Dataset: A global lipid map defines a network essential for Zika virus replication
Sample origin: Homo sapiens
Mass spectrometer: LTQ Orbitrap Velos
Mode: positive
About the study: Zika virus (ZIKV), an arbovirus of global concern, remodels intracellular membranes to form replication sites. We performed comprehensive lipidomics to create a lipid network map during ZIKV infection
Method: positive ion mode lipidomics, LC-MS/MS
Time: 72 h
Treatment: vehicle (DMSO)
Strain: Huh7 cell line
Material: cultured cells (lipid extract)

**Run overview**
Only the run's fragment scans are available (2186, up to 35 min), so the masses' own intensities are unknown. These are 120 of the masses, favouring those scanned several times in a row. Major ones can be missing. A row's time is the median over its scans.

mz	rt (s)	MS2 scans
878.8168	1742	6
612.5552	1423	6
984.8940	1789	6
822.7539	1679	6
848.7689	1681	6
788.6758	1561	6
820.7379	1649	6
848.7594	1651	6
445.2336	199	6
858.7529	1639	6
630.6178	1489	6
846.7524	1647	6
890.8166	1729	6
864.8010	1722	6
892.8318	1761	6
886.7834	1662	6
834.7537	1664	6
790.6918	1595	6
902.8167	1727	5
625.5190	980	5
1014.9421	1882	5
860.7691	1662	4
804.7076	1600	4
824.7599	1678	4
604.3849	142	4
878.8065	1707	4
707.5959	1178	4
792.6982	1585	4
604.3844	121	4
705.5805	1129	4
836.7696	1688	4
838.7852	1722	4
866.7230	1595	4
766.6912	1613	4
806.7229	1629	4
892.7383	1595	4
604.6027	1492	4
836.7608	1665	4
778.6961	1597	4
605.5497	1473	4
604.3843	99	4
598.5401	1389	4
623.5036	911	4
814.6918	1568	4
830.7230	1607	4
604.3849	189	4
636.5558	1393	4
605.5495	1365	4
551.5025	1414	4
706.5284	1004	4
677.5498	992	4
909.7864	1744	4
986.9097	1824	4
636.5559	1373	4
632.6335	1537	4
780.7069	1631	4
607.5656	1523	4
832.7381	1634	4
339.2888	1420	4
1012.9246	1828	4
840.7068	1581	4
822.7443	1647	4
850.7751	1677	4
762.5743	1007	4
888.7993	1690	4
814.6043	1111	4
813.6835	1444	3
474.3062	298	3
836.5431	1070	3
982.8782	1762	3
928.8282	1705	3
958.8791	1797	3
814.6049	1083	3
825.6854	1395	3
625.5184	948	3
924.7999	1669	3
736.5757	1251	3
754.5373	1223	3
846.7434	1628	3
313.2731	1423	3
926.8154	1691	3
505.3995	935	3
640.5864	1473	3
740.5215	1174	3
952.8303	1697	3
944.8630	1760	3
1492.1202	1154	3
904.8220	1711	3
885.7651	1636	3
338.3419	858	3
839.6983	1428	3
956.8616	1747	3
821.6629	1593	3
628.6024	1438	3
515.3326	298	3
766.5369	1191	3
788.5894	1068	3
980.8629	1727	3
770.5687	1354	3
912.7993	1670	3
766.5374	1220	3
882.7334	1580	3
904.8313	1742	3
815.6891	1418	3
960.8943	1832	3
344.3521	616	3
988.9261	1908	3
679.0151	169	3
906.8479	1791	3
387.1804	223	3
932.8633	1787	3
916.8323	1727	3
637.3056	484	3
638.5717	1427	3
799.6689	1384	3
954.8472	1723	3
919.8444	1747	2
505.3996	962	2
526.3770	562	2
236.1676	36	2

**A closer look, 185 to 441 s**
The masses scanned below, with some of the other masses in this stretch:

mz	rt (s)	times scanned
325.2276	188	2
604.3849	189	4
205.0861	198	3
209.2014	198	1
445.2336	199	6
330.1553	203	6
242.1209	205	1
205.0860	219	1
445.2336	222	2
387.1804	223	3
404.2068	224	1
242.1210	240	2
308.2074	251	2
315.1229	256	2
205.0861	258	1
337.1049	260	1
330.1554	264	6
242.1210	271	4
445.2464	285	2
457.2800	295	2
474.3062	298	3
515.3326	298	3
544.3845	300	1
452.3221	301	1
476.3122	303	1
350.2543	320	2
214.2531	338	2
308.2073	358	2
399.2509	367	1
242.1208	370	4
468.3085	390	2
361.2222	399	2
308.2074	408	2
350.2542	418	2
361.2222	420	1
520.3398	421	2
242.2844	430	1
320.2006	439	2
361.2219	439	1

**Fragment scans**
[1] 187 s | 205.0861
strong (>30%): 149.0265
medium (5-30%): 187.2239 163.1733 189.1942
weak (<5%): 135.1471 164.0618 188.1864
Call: Reads as inorganic or metal-containing ion. This scan alone may not settle the call.

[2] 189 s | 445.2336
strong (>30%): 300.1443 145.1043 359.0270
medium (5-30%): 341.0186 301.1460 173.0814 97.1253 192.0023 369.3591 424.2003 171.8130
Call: Reads as siloxane background ion. This scan alone may not settle the call.

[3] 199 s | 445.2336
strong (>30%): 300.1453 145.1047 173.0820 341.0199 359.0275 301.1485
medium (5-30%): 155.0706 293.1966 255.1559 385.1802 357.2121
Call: Reads as siloxane background ion. This scan alone may not settle the call.

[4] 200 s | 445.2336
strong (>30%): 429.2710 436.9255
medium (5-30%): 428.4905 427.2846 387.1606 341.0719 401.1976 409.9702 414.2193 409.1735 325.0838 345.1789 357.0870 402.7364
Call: Reads as siloxane background ion. This scan alone may not settle the call.

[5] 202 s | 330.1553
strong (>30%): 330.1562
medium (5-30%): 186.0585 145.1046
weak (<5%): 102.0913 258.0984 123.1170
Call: Ranked ion formulas (unconfirmed): C16H28NO2S2+ 0.86. The first would be C16H27NO2S2 as [M+H]+. Under C16H28NO2S2+: fragments: 258.0984 C12H20NOS2+, 186.0585 C8H12NO2S+, 145.1046 C8H17S+, 123.1170 C9H15+, 102.0913 C5H12NO+.

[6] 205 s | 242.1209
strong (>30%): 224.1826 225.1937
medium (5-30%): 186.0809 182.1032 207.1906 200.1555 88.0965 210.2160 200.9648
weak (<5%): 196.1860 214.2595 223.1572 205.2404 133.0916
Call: Best ion formula, uncertain: C12H20NO2S+. This scan alone may not settle the call. Much of the strong signal is not assigned to this ion.

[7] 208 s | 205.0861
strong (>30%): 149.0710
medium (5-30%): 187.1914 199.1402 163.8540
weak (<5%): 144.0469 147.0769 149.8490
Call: Best ion formula, uncertain: C12H13O3+. This scan alone may not settle the call. Much of the strong signal is not assigned to this ion.

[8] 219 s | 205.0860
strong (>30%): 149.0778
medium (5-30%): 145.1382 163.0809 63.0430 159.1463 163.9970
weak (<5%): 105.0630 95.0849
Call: Best ion formula, uncertain: C12H13O3+. This scan alone may not settle the call. Much of the strong signal is not assigned to this ion.

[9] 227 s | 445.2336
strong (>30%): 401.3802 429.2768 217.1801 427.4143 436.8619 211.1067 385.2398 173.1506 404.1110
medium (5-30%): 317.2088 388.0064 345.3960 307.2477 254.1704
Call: Reads as siloxane background ion. This scan alone may not settle the call.

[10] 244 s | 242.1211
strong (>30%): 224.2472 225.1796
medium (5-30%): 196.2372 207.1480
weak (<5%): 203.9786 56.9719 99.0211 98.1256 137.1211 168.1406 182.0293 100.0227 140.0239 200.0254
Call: Best ion formula, uncertain: C12H20NO2S+. This scan alone may not settle the call. Much of the strong signal is not assigned to this ion.

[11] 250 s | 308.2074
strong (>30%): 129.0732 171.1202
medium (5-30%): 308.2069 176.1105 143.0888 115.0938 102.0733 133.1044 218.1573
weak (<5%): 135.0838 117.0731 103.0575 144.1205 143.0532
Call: Ranked ion formulas (unconfirmed): C15H34NOS2+ 0.09.

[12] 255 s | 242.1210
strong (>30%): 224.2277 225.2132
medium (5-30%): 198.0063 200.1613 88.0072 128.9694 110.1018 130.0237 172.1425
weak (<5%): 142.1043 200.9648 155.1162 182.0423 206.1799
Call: Best ion formula, uncertain: C12H20NO2S+. This scan alone may not settle the call. Much of the strong signal is not assigned to this ion.

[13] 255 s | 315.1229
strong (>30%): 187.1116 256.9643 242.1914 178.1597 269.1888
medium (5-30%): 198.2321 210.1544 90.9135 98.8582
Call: Best ion formula, uncertain: C18H19O5+.

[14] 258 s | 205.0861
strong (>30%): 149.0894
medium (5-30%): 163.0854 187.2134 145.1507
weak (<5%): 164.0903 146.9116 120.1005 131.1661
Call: Reads as inorganic or metal-containing ion. This scan alone may not settle the call.

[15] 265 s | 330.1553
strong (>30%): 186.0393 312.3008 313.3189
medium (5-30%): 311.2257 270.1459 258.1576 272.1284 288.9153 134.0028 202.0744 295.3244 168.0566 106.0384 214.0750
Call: No confident match or formula.

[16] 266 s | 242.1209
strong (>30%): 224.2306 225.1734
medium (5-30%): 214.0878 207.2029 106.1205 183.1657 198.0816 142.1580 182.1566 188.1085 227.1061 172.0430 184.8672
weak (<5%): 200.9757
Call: Best ion formula, uncertain: C12H20NO2S+. This scan alone may not settle the call. Much of the strong signal is not assigned to this ion.

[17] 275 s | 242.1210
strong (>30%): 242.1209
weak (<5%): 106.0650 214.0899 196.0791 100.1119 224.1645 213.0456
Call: Best ion formula, uncertain: C12H20NO2S+. This scan alone may not settle the call.
Assigned peaks: 242.1209 precursor; 214.0899 C10H16NO2S+; 196.0791 C10H14NOS+; 106.0650 C7H8N+; 100.1119 C6H14N+

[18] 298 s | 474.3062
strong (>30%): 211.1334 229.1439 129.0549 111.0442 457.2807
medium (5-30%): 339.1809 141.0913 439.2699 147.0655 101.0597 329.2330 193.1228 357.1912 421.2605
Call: The ion is C24H44NO8+.
Assigned peaks: 457.2807 C24H41O8+; 439.2699 C24H39O7+; 421.2605 C24H37O6+; 357.1912 C18H29O7+; 329.2330 C18H33O5+; 229.1439 C12H21O4+; 211.1334 C12H19O3+; 193.1228 C12H17O2+; 147.0655 C6H11O4+; 141.0913 C8H13O2+; 129.0549 C6H9O3+; 111.0442 C6H7O2+; 101.0597 C5H9O2+

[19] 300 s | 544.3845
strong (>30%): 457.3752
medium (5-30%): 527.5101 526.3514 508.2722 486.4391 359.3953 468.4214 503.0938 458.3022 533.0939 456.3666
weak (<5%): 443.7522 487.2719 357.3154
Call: Ranked ion formulas (unconfirmed): C29H54NO8+ 0.09.

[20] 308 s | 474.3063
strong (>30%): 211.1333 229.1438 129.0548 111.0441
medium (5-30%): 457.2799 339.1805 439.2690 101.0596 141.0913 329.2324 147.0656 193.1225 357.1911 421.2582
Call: The ion is C24H44NO8+.
Assigned peaks: 457.2799 C24H41O8+; 439.2690 C24H39O7+; 421.2582 C24H37O6+; 357.1911 C18H29O7+; 329.2324 C18H33O5+; 229.1438 C12H21O4+; 211.1333 C12H19O3+; 193.1225 C12H17O2+; 147.0656 C6H11O4+; 141.0913 C8H13O2+; 129.0548 C6H9O3+; 111.0441 C6H7O2+; 101.0596 C5H9O2+

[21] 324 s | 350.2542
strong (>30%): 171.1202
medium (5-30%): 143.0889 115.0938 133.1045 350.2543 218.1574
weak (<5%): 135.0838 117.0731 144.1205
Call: Ranked ion formulas (unconfirmed): C18H40NOS2+ 0.19.

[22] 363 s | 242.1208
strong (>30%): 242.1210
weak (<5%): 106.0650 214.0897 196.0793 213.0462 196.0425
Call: Likely formula C12H19NO2S ([M+H]+, ion C12H20NO2S+).
Assigned peaks: 242.1210 precursor; 214.0897 C10H16NO2S+; 196.0793 C10H14NOS+; 106.0650 C7H8N+

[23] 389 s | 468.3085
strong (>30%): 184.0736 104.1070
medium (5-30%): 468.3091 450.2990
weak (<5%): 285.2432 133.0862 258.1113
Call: lysophosphatidylcholine; LPC 14:0; C22H46NO7P; [M+H]+.
Assigned peaks: 468.3091 precursor; 450.2990 C22H45NO6P+; 184.0736 C5H15NO4P+; 104.1070 C5H14NO+

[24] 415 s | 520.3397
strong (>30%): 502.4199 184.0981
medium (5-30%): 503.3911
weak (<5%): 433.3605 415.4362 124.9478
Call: The ion is C26H51NO7P+. This scan alone may not settle the call. Much of the strong signal is not assigned to this ion.

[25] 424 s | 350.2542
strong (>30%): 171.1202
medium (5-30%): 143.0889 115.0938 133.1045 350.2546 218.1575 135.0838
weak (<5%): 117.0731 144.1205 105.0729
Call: Ranked ion formulas (unconfirmed): C18H40NOS2+ 0.15.

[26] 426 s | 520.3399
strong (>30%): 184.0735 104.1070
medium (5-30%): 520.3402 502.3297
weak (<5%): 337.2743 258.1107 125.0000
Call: Level 3: LPC 18:2 | C26H50NO7P | [M+H]+.
Assigned peaks: 520.3402 precursor; 502.3297 C26H49NO6P+; 184.0735 C5H15NO4P+; 104.1070 C5H14NO+

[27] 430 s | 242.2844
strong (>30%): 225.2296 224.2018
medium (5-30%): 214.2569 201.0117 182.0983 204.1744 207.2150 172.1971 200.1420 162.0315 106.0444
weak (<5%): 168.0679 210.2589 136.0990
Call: Best ion formula, uncertain: C16H36N+. Much of the strong signal is not assigned to this ion.

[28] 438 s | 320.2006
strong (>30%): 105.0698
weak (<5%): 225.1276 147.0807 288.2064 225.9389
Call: Likely formula C22H22O ([M+NH4]+, ion C22H26NO+).
Assigned peaks: 105.0698 C8H9+
Ranked candidates for C22H22O [M+NH4]+: 3,4-bis(1-phenylethyl)phenol, CC(c1ccccc1)c1ccc(O)cc1C(C)c1ccccc1, p=16%; 3,5-bis(1-phenylethyl)phenol, CC(c1ccccc1)c1cc(O)cc(C(C)c2ccccc2)c1, p=6%; something else, p=78%

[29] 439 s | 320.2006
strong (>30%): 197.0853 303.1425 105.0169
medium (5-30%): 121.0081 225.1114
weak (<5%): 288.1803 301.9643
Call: The ion is C22H26NO+. This scan alone may not settle the call. Much of the strong signal is not assigned to this ion.

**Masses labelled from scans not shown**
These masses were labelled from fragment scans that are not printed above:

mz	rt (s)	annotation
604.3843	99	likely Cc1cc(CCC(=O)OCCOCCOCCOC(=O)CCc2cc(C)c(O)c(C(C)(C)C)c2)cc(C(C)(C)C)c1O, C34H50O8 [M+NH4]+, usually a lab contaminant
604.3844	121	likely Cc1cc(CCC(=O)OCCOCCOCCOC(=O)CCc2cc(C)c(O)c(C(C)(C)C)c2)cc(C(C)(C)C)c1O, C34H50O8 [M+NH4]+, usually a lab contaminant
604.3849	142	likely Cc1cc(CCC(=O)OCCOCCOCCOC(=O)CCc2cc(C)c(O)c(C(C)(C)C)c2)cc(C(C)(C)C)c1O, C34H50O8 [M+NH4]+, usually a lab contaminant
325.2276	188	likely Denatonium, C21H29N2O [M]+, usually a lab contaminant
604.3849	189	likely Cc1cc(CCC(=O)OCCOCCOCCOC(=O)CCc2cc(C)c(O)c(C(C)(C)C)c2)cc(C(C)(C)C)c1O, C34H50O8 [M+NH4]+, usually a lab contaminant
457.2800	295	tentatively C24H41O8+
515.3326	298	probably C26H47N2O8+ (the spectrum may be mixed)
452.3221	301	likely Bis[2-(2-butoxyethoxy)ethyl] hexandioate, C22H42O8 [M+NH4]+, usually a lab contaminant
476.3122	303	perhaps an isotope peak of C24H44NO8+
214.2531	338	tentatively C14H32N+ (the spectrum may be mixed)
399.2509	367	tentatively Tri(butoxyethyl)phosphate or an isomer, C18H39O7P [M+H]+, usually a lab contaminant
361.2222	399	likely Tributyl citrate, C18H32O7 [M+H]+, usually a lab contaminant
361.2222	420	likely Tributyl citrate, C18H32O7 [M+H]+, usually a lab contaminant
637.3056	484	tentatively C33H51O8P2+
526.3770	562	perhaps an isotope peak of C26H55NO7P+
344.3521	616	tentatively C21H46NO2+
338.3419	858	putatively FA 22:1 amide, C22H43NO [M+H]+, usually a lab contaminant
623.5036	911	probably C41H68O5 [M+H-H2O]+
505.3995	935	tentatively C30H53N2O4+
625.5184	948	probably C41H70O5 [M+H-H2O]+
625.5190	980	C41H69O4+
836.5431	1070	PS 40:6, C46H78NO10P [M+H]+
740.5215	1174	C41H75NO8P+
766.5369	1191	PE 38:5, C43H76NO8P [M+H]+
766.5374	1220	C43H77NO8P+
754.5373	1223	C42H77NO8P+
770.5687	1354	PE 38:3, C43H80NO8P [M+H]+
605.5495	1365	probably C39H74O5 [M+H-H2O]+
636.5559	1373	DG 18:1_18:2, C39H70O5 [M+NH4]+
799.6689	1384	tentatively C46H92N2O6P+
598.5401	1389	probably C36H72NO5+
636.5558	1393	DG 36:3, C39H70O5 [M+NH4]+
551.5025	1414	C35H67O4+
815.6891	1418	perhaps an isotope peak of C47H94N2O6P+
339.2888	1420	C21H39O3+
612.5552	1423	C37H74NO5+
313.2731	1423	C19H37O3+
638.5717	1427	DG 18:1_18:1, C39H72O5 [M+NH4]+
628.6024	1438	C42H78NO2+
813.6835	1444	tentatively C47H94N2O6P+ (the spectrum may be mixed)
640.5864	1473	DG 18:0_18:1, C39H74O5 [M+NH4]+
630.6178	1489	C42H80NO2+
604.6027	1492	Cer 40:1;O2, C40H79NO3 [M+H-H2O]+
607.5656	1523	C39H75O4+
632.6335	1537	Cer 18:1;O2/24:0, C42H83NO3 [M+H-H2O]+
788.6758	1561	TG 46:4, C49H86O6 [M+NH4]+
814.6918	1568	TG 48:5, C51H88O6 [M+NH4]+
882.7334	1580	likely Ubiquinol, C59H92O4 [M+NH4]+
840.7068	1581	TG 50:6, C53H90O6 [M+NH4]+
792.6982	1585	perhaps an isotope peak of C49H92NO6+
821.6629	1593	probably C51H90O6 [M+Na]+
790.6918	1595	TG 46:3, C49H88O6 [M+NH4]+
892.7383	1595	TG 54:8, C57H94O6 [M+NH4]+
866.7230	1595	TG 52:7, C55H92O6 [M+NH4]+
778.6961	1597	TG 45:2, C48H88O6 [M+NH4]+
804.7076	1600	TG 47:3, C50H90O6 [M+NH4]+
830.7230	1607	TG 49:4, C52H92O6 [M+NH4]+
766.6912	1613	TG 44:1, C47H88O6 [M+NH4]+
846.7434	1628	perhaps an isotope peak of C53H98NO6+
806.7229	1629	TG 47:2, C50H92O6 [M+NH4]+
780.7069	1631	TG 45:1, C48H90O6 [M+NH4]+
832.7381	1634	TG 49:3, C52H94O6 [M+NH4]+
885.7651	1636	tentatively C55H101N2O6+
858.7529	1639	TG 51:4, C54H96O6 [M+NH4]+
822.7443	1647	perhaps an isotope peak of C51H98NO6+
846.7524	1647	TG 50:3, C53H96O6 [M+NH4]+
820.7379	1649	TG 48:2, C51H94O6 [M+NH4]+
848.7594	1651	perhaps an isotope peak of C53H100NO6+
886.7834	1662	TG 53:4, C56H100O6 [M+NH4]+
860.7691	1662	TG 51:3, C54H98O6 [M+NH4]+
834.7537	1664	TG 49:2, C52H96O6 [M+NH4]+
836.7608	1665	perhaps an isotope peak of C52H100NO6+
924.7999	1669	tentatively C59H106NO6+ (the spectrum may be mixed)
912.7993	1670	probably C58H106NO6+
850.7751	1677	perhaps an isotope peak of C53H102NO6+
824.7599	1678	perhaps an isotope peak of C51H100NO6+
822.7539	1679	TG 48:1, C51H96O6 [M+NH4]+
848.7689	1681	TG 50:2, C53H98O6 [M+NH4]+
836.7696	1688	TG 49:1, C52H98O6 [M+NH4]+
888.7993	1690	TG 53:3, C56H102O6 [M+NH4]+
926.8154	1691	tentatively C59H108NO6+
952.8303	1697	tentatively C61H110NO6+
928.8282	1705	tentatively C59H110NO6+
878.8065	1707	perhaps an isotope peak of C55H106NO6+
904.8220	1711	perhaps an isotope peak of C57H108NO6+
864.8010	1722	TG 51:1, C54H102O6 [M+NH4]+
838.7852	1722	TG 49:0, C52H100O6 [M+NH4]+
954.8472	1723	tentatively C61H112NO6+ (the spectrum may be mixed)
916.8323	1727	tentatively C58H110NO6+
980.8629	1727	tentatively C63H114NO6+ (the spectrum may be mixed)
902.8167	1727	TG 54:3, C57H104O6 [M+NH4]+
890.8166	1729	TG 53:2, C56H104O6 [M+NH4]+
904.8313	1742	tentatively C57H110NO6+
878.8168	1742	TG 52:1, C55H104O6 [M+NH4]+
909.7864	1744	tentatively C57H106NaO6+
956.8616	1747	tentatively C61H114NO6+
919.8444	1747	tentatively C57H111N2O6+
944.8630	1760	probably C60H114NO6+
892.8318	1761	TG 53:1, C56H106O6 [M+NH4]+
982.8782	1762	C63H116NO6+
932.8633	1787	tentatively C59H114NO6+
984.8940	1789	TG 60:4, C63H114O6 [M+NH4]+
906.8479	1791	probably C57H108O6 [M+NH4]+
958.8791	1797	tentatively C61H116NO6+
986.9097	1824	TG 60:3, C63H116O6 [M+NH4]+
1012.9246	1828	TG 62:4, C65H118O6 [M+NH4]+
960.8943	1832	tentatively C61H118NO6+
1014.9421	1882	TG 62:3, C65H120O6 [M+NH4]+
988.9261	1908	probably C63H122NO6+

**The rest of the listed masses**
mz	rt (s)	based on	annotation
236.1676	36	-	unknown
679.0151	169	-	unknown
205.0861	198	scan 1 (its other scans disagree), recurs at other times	probably an inorganic or metal-containing ion (perhaps background, or a peak's tail)
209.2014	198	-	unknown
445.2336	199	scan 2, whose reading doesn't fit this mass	unknown
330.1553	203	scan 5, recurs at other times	unknown (perhaps background, or a peak's tail)
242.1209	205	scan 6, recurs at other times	tentatively C12H20NO2S+ (the spectrum may be mixed) (perhaps background, or a peak's tail)
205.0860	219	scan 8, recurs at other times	tentatively C12H13O3+ (the spectrum may be mixed) (perhaps background, or a peak's tail)
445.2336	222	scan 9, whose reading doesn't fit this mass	unknown
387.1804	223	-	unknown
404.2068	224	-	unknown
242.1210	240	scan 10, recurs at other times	tentatively C12H20NO2S+ (the spectrum may be mixed) (perhaps background, or a peak's tail)
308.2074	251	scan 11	unknown
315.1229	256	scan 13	tentatively C18H19O5+
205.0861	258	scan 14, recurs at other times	probably an inorganic or metal-containing ion (perhaps background, or a peak's tail)
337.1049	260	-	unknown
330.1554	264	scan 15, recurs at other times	unknown (perhaps background, or a peak's tail)
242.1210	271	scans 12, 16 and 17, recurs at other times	tentatively C12H20NO2S+ (the spectrum may be mixed) (perhaps background, or a peak's tail)
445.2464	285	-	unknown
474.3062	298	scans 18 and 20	C24H44NO8+
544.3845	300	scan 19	unknown
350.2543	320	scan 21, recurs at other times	unknown (perhaps background, or a peak's tail)
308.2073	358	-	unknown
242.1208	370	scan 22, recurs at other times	probably C12H19NO2S [M+H]+ (perhaps background, or a peak's tail)
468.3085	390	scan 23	LPC 14:0, C22H46NO7P [M+H]+
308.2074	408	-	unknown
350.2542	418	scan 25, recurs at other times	unknown (perhaps background, or a peak's tail)
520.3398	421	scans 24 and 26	LPC 18:2, C26H50NO7P [M+H]+
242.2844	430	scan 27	tentatively C16H36N+ (the spectrum may be mixed)
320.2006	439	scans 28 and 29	probably C22H22O [M+NH4]+
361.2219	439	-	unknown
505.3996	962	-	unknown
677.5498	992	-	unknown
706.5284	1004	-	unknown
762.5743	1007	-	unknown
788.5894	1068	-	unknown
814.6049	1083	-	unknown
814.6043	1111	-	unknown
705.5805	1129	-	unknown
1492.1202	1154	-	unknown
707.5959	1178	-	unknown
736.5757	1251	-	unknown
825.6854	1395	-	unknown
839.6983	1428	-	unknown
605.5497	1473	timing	probably [M+H-H2O]+ of the molecule that gives 640.5864 (DG 18:0_18:1)

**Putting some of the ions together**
- At 1473 s, 2 masses probably come from one molecule, DG 18:0_18:1 (C39H74O5): 640.5864 [M+NH4]+ and 605.5497 [M+H-H2O]+.